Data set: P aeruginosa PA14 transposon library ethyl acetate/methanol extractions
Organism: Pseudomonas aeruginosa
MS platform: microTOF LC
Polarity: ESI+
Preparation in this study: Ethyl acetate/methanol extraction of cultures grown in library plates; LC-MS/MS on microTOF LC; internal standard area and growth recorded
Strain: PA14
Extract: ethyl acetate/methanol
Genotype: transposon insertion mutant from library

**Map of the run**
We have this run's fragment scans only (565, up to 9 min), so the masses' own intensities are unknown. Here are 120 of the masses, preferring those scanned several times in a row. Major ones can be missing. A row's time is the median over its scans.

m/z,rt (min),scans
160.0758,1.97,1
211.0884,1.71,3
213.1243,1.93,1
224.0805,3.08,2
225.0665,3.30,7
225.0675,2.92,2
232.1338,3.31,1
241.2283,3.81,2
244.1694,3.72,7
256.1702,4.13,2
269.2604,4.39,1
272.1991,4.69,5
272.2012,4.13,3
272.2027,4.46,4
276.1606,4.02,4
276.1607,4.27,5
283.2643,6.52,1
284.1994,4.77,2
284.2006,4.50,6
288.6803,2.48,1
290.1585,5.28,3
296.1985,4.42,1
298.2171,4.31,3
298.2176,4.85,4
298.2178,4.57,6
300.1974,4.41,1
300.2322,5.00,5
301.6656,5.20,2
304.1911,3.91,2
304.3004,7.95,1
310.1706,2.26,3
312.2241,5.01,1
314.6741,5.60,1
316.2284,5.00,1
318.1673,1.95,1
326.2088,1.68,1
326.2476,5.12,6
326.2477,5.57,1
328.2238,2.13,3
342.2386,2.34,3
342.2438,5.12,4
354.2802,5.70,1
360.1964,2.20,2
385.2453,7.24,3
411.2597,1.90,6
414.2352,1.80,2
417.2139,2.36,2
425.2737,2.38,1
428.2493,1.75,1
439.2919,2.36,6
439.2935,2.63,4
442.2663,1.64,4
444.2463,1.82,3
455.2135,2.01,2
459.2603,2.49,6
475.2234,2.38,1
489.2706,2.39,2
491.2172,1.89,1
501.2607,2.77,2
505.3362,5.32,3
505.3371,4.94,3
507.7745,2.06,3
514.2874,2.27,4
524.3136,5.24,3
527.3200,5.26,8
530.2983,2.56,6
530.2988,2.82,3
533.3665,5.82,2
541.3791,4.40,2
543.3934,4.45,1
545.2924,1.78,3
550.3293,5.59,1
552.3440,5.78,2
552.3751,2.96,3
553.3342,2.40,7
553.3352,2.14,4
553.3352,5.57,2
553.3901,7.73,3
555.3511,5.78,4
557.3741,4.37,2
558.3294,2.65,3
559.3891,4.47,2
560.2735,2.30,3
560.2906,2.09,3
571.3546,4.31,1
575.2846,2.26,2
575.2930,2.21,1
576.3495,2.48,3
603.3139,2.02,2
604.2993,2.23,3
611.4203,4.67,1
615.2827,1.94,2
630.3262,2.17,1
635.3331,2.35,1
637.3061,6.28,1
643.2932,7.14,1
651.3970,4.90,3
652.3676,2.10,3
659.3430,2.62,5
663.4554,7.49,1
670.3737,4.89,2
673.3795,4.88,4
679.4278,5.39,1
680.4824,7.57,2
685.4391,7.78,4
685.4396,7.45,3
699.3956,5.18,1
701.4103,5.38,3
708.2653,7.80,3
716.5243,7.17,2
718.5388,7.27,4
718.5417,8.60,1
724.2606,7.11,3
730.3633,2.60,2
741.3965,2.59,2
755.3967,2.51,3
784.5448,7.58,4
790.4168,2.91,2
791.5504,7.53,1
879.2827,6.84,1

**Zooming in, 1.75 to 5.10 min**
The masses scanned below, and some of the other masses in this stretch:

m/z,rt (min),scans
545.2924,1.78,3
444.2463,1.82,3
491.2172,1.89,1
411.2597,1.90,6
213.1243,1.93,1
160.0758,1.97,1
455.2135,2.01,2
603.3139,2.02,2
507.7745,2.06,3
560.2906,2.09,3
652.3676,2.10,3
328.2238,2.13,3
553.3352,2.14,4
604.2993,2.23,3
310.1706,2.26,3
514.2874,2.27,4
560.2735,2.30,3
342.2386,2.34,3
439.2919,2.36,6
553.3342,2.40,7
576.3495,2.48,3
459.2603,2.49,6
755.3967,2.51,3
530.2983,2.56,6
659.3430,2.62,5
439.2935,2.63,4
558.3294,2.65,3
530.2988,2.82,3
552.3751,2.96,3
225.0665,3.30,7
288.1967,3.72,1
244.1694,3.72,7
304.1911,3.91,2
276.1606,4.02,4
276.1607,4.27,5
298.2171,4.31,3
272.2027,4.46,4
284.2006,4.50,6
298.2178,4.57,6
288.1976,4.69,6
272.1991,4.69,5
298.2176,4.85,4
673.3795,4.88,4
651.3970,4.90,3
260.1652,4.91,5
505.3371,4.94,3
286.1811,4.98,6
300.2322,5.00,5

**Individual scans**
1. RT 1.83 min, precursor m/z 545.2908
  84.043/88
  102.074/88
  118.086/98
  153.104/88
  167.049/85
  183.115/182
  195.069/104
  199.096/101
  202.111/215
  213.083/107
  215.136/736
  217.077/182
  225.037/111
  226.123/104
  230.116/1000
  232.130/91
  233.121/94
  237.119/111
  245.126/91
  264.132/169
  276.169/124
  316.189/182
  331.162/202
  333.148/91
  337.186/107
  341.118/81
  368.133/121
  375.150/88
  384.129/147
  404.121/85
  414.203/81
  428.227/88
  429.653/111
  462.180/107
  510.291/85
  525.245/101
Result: Likely formula C23H40N6O9 ([M+H]+, ion C23H41N6O9+). A better scan would help confirm this.
Fragment ions: m/z 84.043 C4H6NO+; m/z 118.086 C5H12NO2+; m/z 167.049 C12H7O+; m/z 183.115 C14H15+; m/z 213.083 C4H13N4O6+; m/z 226.123 C15H16NO+; m/z 232.130 C9H18N3O4+; m/z 237.119 C7H17N4O5+; m/z 331.162 C13H23N4O6+; m/z 341.118 C12H17N6O6+; m/z 368.133 C17H22NO8+; m/z 375.150 C14H23N4O8+; m/z 384.129 C17H22NO9+; m/z 414.203 C22H28N3O5+

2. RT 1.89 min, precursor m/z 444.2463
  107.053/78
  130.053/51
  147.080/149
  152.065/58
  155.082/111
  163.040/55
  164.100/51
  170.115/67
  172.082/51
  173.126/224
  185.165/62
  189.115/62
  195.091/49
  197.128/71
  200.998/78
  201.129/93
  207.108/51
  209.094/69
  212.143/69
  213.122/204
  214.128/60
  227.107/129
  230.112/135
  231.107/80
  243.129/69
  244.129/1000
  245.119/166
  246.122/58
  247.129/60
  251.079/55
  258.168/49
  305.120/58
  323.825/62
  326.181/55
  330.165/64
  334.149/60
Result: Likely formula C19H33N5O7 ([M+H]+, ion C19H34N5O7+). A better scan would help confirm this.
Fragment ions: m/z 147.080 C10H11O+; m/z 152.065 C3H10N3O4+; m/z 155.082 C7H11N2O2+; m/z 163.040 C9H7O3+; m/z 172.082 C5H10N5O2+; m/z 185.165 C10H21N2O+; m/z 195.091 C13H11N2+; m/z 197.128 C10H17N2O2+; m/z 201.129 C14H17O+; m/z 207.108 C6H15N4O4+; m/z 212.143 C15H18N+; m/z 213.122 C10H17N2O3+; m/z 227.107 C15H15O2+; m/z 230.112 C9H16N3O4+; m/z 231.107 C8H15N4O4+; m/z 243.129 C6H19N4O6+; m/z 244.129 C10H18N3O4+; m/z 247.129 C10H19N2O5+; m/z 258.168 C13H24NO4+; m/z 326.181 C14H24N5O4+; m/z 330.165 C14H24N3O6+
Candidates for C19H33N5O7 [M+H]+, with the chance of each: CC(C)C(NC(=O)C(N)C(C)O)C(=O)N1CCCC1C(=O)NC(CCC(N)=O)C(=O)O (in silico) (7%); CCC(C)C(NC(=O)C(N)CO)C(=O)N1CCCC1C(=O)NC(CCC(N)=O)C(=O)O (in silico) (5%); something else (88%)

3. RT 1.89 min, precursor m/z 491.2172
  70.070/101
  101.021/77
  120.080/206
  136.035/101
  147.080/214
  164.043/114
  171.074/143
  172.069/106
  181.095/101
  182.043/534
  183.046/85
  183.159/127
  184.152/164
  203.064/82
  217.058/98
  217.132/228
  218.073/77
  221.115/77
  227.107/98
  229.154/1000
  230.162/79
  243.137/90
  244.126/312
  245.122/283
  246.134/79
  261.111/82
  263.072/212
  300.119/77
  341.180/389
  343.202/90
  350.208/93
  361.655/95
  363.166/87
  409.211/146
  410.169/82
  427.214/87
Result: Likely formula C20H34N4O8S ([M+H]+, ion C20H35N4O8S+). A better scan would help confirm this.
Fragment ions: m/z 120.080 C8H10N+; m/z 147.080 C10H11O+; m/z 171.074 C7H11N2O3+; m/z 183.159 C9H19N4+; m/z 217.132 C13H17N2O+; m/z 229.154 C11H21N2O3+; m/z 243.137 C16H19O2+; m/z 244.126 C10H18N3O4+

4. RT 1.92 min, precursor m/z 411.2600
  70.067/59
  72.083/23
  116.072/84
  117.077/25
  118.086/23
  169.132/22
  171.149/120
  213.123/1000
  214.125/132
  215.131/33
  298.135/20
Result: Likely CC(C)C(N)C(=O)NC(C(=O)N1CCCC1C(=O)N1CCCC1C(=O)O)C(C)C or a close isomer (C20H34N4O5, [M+H]+).
Fragment ions: m/z 116.072 C5H10NO2+; m/z 171.149 C9H19N2O+; m/z 213.123 C10H17N2O3+

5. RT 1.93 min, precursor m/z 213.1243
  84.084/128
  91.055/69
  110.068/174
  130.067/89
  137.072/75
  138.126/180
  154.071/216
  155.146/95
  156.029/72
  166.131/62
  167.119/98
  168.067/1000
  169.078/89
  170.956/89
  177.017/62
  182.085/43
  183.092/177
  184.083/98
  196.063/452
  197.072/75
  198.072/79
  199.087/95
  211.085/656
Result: Ion formula probably C10H17N2O3+. Possibly formed in the source. Much of the strong signal is not assigned to this ion.

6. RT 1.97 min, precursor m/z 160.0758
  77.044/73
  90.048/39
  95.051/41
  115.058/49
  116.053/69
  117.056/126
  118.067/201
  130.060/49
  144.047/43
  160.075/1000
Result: Likely formula C10H9NO ([M+H]+, ion C10H10NO+).

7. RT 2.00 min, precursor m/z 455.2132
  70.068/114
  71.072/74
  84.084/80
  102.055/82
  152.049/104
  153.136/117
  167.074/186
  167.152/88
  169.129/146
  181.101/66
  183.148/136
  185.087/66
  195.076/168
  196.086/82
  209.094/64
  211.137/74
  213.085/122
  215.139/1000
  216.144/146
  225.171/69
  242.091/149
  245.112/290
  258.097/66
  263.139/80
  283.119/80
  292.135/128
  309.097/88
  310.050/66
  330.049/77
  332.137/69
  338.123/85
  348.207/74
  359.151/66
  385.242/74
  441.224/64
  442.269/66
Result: Likely formula C20H30N4O8 ([M+H]+, ion C20H31N4O8+). A better scan would help confirm this.
Fragment ions: m/z 102.055 C4H8NO2+; m/z 152.049 C11H6N+; m/z 181.101 C14H13+; m/z 183.148 C10H19N2O+; m/z 195.076 C9H11N2O3+; m/z 196.086 C12H10N3+; m/z 215.139 C10H19N2O3+; m/z 225.171 C11H21N4O+; m/z 242.091 C13H12N3O2+; m/z 245.112 C10H17N2O5+; m/z 258.097 C11H16NO6+; m/z 263.139 C14H19N2O3+; m/z 283.119 C14H19O6+; m/z 292.135 C19H18NO2+; m/z 309.097 C15H17O7+; m/z 338.123 C16H20NO7+
Candidates for C20H30N4O8 [M+H]+, with the chance of each: CC(C)C(NC(=O)C1CCCN1C(=O)C(CCC(=O)O)NC(=O)C1CCC(=O)N1)C(=O)O (in silico) (13%); something else (87%)

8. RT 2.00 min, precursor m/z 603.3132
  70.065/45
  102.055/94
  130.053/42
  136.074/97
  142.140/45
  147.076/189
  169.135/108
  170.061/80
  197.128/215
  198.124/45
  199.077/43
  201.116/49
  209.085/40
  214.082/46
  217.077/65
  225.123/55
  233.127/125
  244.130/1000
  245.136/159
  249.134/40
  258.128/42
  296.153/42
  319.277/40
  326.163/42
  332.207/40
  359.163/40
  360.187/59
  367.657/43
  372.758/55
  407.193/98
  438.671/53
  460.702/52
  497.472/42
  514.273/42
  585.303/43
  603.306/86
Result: Likely formula C29H42N6O8 ([M+H]+, ion C29H43N6O8+).
Fragment ions: m/z 70.065 C4H8N+; m/z 102.055 C4H8NO2+; m/z 147.076 C5H11N2O3+; m/z 169.135 C9H17N2O+; m/z 170.061 C11H8NO+; m/z 197.128 C10H17N2O2+; m/z 198.124 C9H16N3O2+; m/z 214.082 C8H12N3O4+; m/z 225.123 C11H17N2O3+; m/z 233.127 C13H17N2O2+; m/z 296.153 C16H18N5O+; m/z 319.277 C20H35N2O+; m/z 360.187 C14H26N5O6+; m/z 585.303 C29H41N6O7+
Candidates for C29H42N6O8 [M+H]+, with the chance of each: CC(C)C(N)C(=O)N1CCCC1C(=O)NC(Cc1ccc(O)cc1)C(=O)N1CCCC1C(=O)NC(CCC(N)=O)C(=O)O (38%); CC(C)C(NC(=O)C1CCCN1)C(=O)NC(Cc1ccc(O)cc1)C(=O)NC(CCC(N)=O)C(=O)N1CCCC1C(=O)O (in silico) (5%); something else (57%)

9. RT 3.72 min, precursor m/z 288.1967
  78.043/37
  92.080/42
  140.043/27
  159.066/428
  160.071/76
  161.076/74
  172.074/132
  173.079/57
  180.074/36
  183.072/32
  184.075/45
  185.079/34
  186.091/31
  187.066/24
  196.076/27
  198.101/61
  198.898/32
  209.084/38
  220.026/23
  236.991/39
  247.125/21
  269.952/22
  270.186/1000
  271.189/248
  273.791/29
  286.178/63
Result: Ion formula C18H26NO2+; adduct and structure open. Likely class: Quinolines and derivatives.
Fragment ions: m/z 172.074 C11H10NO+; m/z 270.186 C18H24NO+

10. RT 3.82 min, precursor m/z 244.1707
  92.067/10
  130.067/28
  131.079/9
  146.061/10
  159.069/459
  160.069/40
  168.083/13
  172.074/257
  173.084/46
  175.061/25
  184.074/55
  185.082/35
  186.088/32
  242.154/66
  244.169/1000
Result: [M+H]+ of C16H21NO: HHQ, CCCCCCCc1cc(=O)c2ccccc2[nH]1. Likely class: Quinolines and derivatives.
Fragment ions: m/z 130.067 C9H8N+; m/z 172.074 C11H10NO+; m/z 244.169 C16H22NO+ (precursor)
Candidates for C16H21NO [M+H]+, with the chance of each: HHQ, CCCCCCCc1cc(=O)c2ccccc2[nH]1 (96%); something else (4%)

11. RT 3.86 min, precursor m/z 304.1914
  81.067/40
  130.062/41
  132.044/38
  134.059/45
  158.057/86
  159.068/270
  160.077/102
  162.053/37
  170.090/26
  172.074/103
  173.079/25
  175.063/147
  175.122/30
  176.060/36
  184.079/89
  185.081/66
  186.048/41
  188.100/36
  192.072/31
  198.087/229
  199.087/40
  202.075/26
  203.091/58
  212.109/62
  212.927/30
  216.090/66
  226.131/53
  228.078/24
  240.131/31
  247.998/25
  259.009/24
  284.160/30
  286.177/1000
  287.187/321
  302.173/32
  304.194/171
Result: Ion formula C18H26NO3+; adduct and structure open. Likely class: Quinolines and derivatives.
Fragment ions: m/z 134.059 C8H8NO+; m/z 160.077 C10H10NO+; m/z 172.074 C11H10NO+; m/z 286.177 C18H24NO2+; m/z 304.194 C18H26NO3+ (precursor)

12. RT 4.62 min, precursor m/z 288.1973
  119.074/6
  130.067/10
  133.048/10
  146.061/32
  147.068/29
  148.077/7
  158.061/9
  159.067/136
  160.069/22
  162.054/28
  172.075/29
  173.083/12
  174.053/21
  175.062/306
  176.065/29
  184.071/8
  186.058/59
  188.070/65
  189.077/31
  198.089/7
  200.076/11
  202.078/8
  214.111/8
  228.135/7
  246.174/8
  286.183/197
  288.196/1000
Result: Ion formula C18H26NO2+; adduct and structure open. Likely class: Quinolines and derivatives.
Fragment ions: m/z 146.061 C9H8NO+; m/z 162.054 C9H8NO2+; m/z 172.075 C11H10NO+; m/z 188.070 C11H10NO2+; m/z 288.196 C18H26NO2+ (precursor)

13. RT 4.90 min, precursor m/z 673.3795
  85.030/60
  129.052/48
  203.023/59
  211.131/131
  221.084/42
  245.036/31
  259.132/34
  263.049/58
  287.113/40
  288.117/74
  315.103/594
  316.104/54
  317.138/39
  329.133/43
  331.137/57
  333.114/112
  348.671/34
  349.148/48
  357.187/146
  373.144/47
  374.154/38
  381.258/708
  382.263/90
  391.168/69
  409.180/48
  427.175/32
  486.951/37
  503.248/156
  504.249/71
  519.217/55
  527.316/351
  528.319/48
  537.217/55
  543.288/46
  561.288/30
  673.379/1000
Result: Tentatively Rha-Rha-C10-C10, CCCCCCCC(CC(=O)O)OC(=O)CC(CCCCCCC)OC1OC(C)C(O)C(O)C1OC1OC(C)C(O)C(O)C1O or a related isomer (C32H58O13, [M+Na]+). Likely class: Fatty Acyls.
Fragment ions: m/z 85.030 C4H5O2+; m/z 129.052 C4H10NaO3+; m/z 373.144 C15H26NaO9+; m/z 381.258 C20H38NaO5+; m/z 409.180 C19H30NaO8+; m/z 427.175 C15H32NaO12+; m/z 527.316 C26H48NaO9+; m/z 673.379 C32H58NaO13+ (precursor)

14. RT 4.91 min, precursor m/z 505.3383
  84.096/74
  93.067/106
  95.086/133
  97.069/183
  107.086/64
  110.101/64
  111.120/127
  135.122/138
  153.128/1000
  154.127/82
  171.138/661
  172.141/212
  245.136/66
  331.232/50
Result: Tentatively Rha-C10-C10, CCCCCCCC(CC(=O)O)OC(=O)CC(CCCCCCC)OC1OC(C)C(O)C(O)C1O or a related isomer (C26H48O9, [M+H]+). A better scan would help confirm this.
Fragment ions: m/z 95.086 C7H11+; m/z 107.086 C8H11+; m/z 153.128 C10H17O+; m/z 171.138 C10H19O2+; m/z 245.136 C12H21O5+
Candidates for C26H48O9 [M+H]+, with the chance of each: Rha-C10-C10, CCCCCCCC(CC(=O)O)OC(=O)CC(CCCCCCC)OC1OC(C)C(O)C(O)C1O (42%); something else (58%)

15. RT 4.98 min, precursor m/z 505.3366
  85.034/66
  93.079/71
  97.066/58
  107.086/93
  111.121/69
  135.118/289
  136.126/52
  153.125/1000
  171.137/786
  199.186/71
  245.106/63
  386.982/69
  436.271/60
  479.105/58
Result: Ion formula C26H49O9+; adduct and structure open.
Fragment ions: m/z 97.066 C6H9O+; m/z 107.086 C8H11+; m/z 135.118 C10H15+; m/z 171.137 C10H19O2+

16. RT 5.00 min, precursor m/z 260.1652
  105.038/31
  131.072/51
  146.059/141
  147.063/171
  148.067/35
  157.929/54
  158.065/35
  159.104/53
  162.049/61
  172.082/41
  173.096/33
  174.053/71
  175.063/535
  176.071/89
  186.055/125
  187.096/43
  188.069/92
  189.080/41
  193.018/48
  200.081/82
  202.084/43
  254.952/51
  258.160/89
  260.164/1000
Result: Likely formula C16H21NO2 ([M+H]+, ion C16H22NO2+).
Fragment ions: m/z 146.059 C9H8NO+; m/z 173.096 C12H13O+; m/z 174.053 C10H8NO2+; m/z 176.071 C10H10NO2+; m/z 188.069 C11H10NO2+; m/z 202.084 C12H12NO2+
Candidates for C16H21NO2 [M+H]+, with the chance of each: 2-heptyl-3-hydroxy-4(1H)-Quinolone, CCCCCCCc1nc2ccccc2c(O)c1O (37%); something else (63%)

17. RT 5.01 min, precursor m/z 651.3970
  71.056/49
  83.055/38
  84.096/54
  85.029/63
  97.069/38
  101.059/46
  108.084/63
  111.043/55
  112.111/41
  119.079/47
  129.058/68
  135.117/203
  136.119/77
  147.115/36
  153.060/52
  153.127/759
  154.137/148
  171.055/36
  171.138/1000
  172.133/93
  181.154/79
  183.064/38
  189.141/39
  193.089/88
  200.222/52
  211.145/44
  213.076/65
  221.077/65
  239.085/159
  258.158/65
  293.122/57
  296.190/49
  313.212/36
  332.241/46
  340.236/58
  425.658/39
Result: Comes out with scan 13, and the two masses fit one molecule, C32H58O13, as [M+Na]+ there and [M+H]+ here. The ion is then C32H59O13+.
Fragment ions: m/z 85.029 C4H5O2+; m/z 101.059 C5H9O2+; m/z 111.043 C6H7O2+; m/z 135.117 C10H15+; m/z 153.127 C10H17O+; m/z 171.138 C10H19O2+; m/z 213.076 C10H13O5+; m/z 239.085 C19H11+; m/z 293.122 C12H21O8+
Candidates for C32H58O13 [M+H]+, with the chance of each: CCCCCCCC(CC(=O)O)OC(=O)CC(CCCCCCC)OC1OC(C)C(O)C(OC2OC(C)C(O)C(O)C2O)C1O (33%); Rha-Rha-C10-C10, CCCCCCCC(CC(=O)O)OC(=O)CC(CCCCCCC)OC1OC(C)C(O)C(O)C1OC1OC(C)C(O)C(O)C1O (27%); CCCCCCCC(CC(=O)O)OC(=O)CC(CCCCCCC)OC1(OC2OC(C)C(O)C(O)C2O)COC(C)C(O)C1O (3%); something else (37%)

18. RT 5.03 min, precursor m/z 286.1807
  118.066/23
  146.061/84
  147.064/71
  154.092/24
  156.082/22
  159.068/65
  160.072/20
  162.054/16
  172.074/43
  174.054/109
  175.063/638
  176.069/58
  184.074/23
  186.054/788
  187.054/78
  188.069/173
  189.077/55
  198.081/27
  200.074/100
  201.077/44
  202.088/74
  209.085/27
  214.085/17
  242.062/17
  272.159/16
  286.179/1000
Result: Probably not a sample metabolite as such: calcium adduct ion, CaC15H29NNa+.

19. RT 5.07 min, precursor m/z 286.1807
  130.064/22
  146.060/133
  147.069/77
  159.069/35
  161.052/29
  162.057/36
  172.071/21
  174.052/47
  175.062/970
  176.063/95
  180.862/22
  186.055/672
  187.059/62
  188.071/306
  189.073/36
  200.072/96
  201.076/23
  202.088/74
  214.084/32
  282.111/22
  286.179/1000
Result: Likely formula C18H23NO2 ([M+H]+, ion C18H24NO2+). Likely class: Quinolines and derivatives.
Fragment ions: m/z 146.060 C9H8NO+; m/z 186.055 C11H8NO2+; m/z 188.071 C11H10NO2+; m/z 200.072 C12H10NO2+; m/z 202.088 C12H12NO2+; m/z 286.179 C18H24NO2+ (precursor)

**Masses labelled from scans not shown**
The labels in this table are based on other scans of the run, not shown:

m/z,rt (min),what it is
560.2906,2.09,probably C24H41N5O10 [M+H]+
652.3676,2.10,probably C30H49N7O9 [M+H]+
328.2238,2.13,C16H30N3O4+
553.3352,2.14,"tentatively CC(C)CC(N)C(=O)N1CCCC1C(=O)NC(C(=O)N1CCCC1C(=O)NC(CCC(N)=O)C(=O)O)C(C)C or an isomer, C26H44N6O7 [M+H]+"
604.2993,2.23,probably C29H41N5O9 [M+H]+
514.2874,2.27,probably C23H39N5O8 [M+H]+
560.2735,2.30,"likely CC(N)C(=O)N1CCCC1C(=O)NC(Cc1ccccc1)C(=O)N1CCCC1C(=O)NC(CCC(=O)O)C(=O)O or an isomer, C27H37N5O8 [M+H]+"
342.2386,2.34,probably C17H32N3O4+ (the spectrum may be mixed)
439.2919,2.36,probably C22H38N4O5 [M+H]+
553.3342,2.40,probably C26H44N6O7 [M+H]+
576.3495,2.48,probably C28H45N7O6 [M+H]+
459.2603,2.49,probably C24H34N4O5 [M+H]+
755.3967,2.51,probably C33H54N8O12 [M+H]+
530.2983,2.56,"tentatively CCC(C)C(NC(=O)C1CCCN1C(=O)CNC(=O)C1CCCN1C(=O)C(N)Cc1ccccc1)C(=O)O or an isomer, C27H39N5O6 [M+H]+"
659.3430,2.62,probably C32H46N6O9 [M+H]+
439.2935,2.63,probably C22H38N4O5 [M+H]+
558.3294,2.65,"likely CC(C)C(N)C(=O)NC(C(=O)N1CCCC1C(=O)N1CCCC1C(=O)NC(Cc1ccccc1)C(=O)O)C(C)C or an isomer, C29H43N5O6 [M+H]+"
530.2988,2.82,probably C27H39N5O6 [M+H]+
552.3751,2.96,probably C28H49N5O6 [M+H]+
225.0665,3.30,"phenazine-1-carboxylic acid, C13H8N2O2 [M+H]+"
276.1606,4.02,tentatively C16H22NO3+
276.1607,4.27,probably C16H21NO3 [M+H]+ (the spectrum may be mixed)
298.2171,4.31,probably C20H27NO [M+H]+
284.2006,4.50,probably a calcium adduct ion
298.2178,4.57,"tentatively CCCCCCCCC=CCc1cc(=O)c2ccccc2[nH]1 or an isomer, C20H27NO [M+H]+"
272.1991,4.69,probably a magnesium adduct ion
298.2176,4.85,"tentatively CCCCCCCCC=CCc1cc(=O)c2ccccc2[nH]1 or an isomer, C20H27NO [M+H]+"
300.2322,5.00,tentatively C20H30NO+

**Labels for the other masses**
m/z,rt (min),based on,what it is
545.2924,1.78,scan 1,probably C23H40N6O9 [M+H]+
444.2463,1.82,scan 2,probably C19H33N5O7 [M+H]+
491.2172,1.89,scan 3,probably C20H34N4O8S [M+H]+
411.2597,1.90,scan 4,"likely CC(C)C(N)C(=O)NC(C(=O)N1CCCC1C(=O)N1CCCC1C(=O)O)C(C)C or an isomer, C20H34N4O5 [M+H]+"
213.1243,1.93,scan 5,tentatively C10H17N2O3+ (the spectrum may be mixed)
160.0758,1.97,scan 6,probably C10H9NO [M+H]+
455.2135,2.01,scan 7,probably C20H30N4O8 [M+H]+
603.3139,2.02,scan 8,probably C29H42N6O8 [M+H]+
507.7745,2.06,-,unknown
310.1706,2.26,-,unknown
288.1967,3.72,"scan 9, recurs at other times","C18H26NO2+ (perhaps background, or a peak's tail)"
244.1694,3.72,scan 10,"HHQ, C16H21NO [M+H]+"
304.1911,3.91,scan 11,C18H26NO3+
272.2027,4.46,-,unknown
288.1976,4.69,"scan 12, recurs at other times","C18H26NO2+ (perhaps background, or a peak's tail)"
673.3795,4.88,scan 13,"tentatively Rha-Rha-C10-C10 or an isomer, C32H58O13 [M+Na]+"
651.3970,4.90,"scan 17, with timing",probably [M+H]+ of the molecule that gives 673.3795 (tentatively Rha-Rha-C10-C10 or an isomer)
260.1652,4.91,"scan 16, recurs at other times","probably C16H21NO2 [M+H]+ (perhaps background, or a peak's tail)"
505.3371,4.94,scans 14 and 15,"tentatively Rha-C10-C10 or an isomer, C26H48O9 [M+H]+"
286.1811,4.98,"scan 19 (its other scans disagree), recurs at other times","probably C18H23NO2 [M+H]+ (perhaps background, or a peak's tail)"

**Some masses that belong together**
- At 4.88 min, 2 masses probably come from one molecule, tentatively Rha-Rha-C10-C10 or an isomer (C32H58O13): 673.3795 [M+Na]+ and 651.3970 [M+H]+.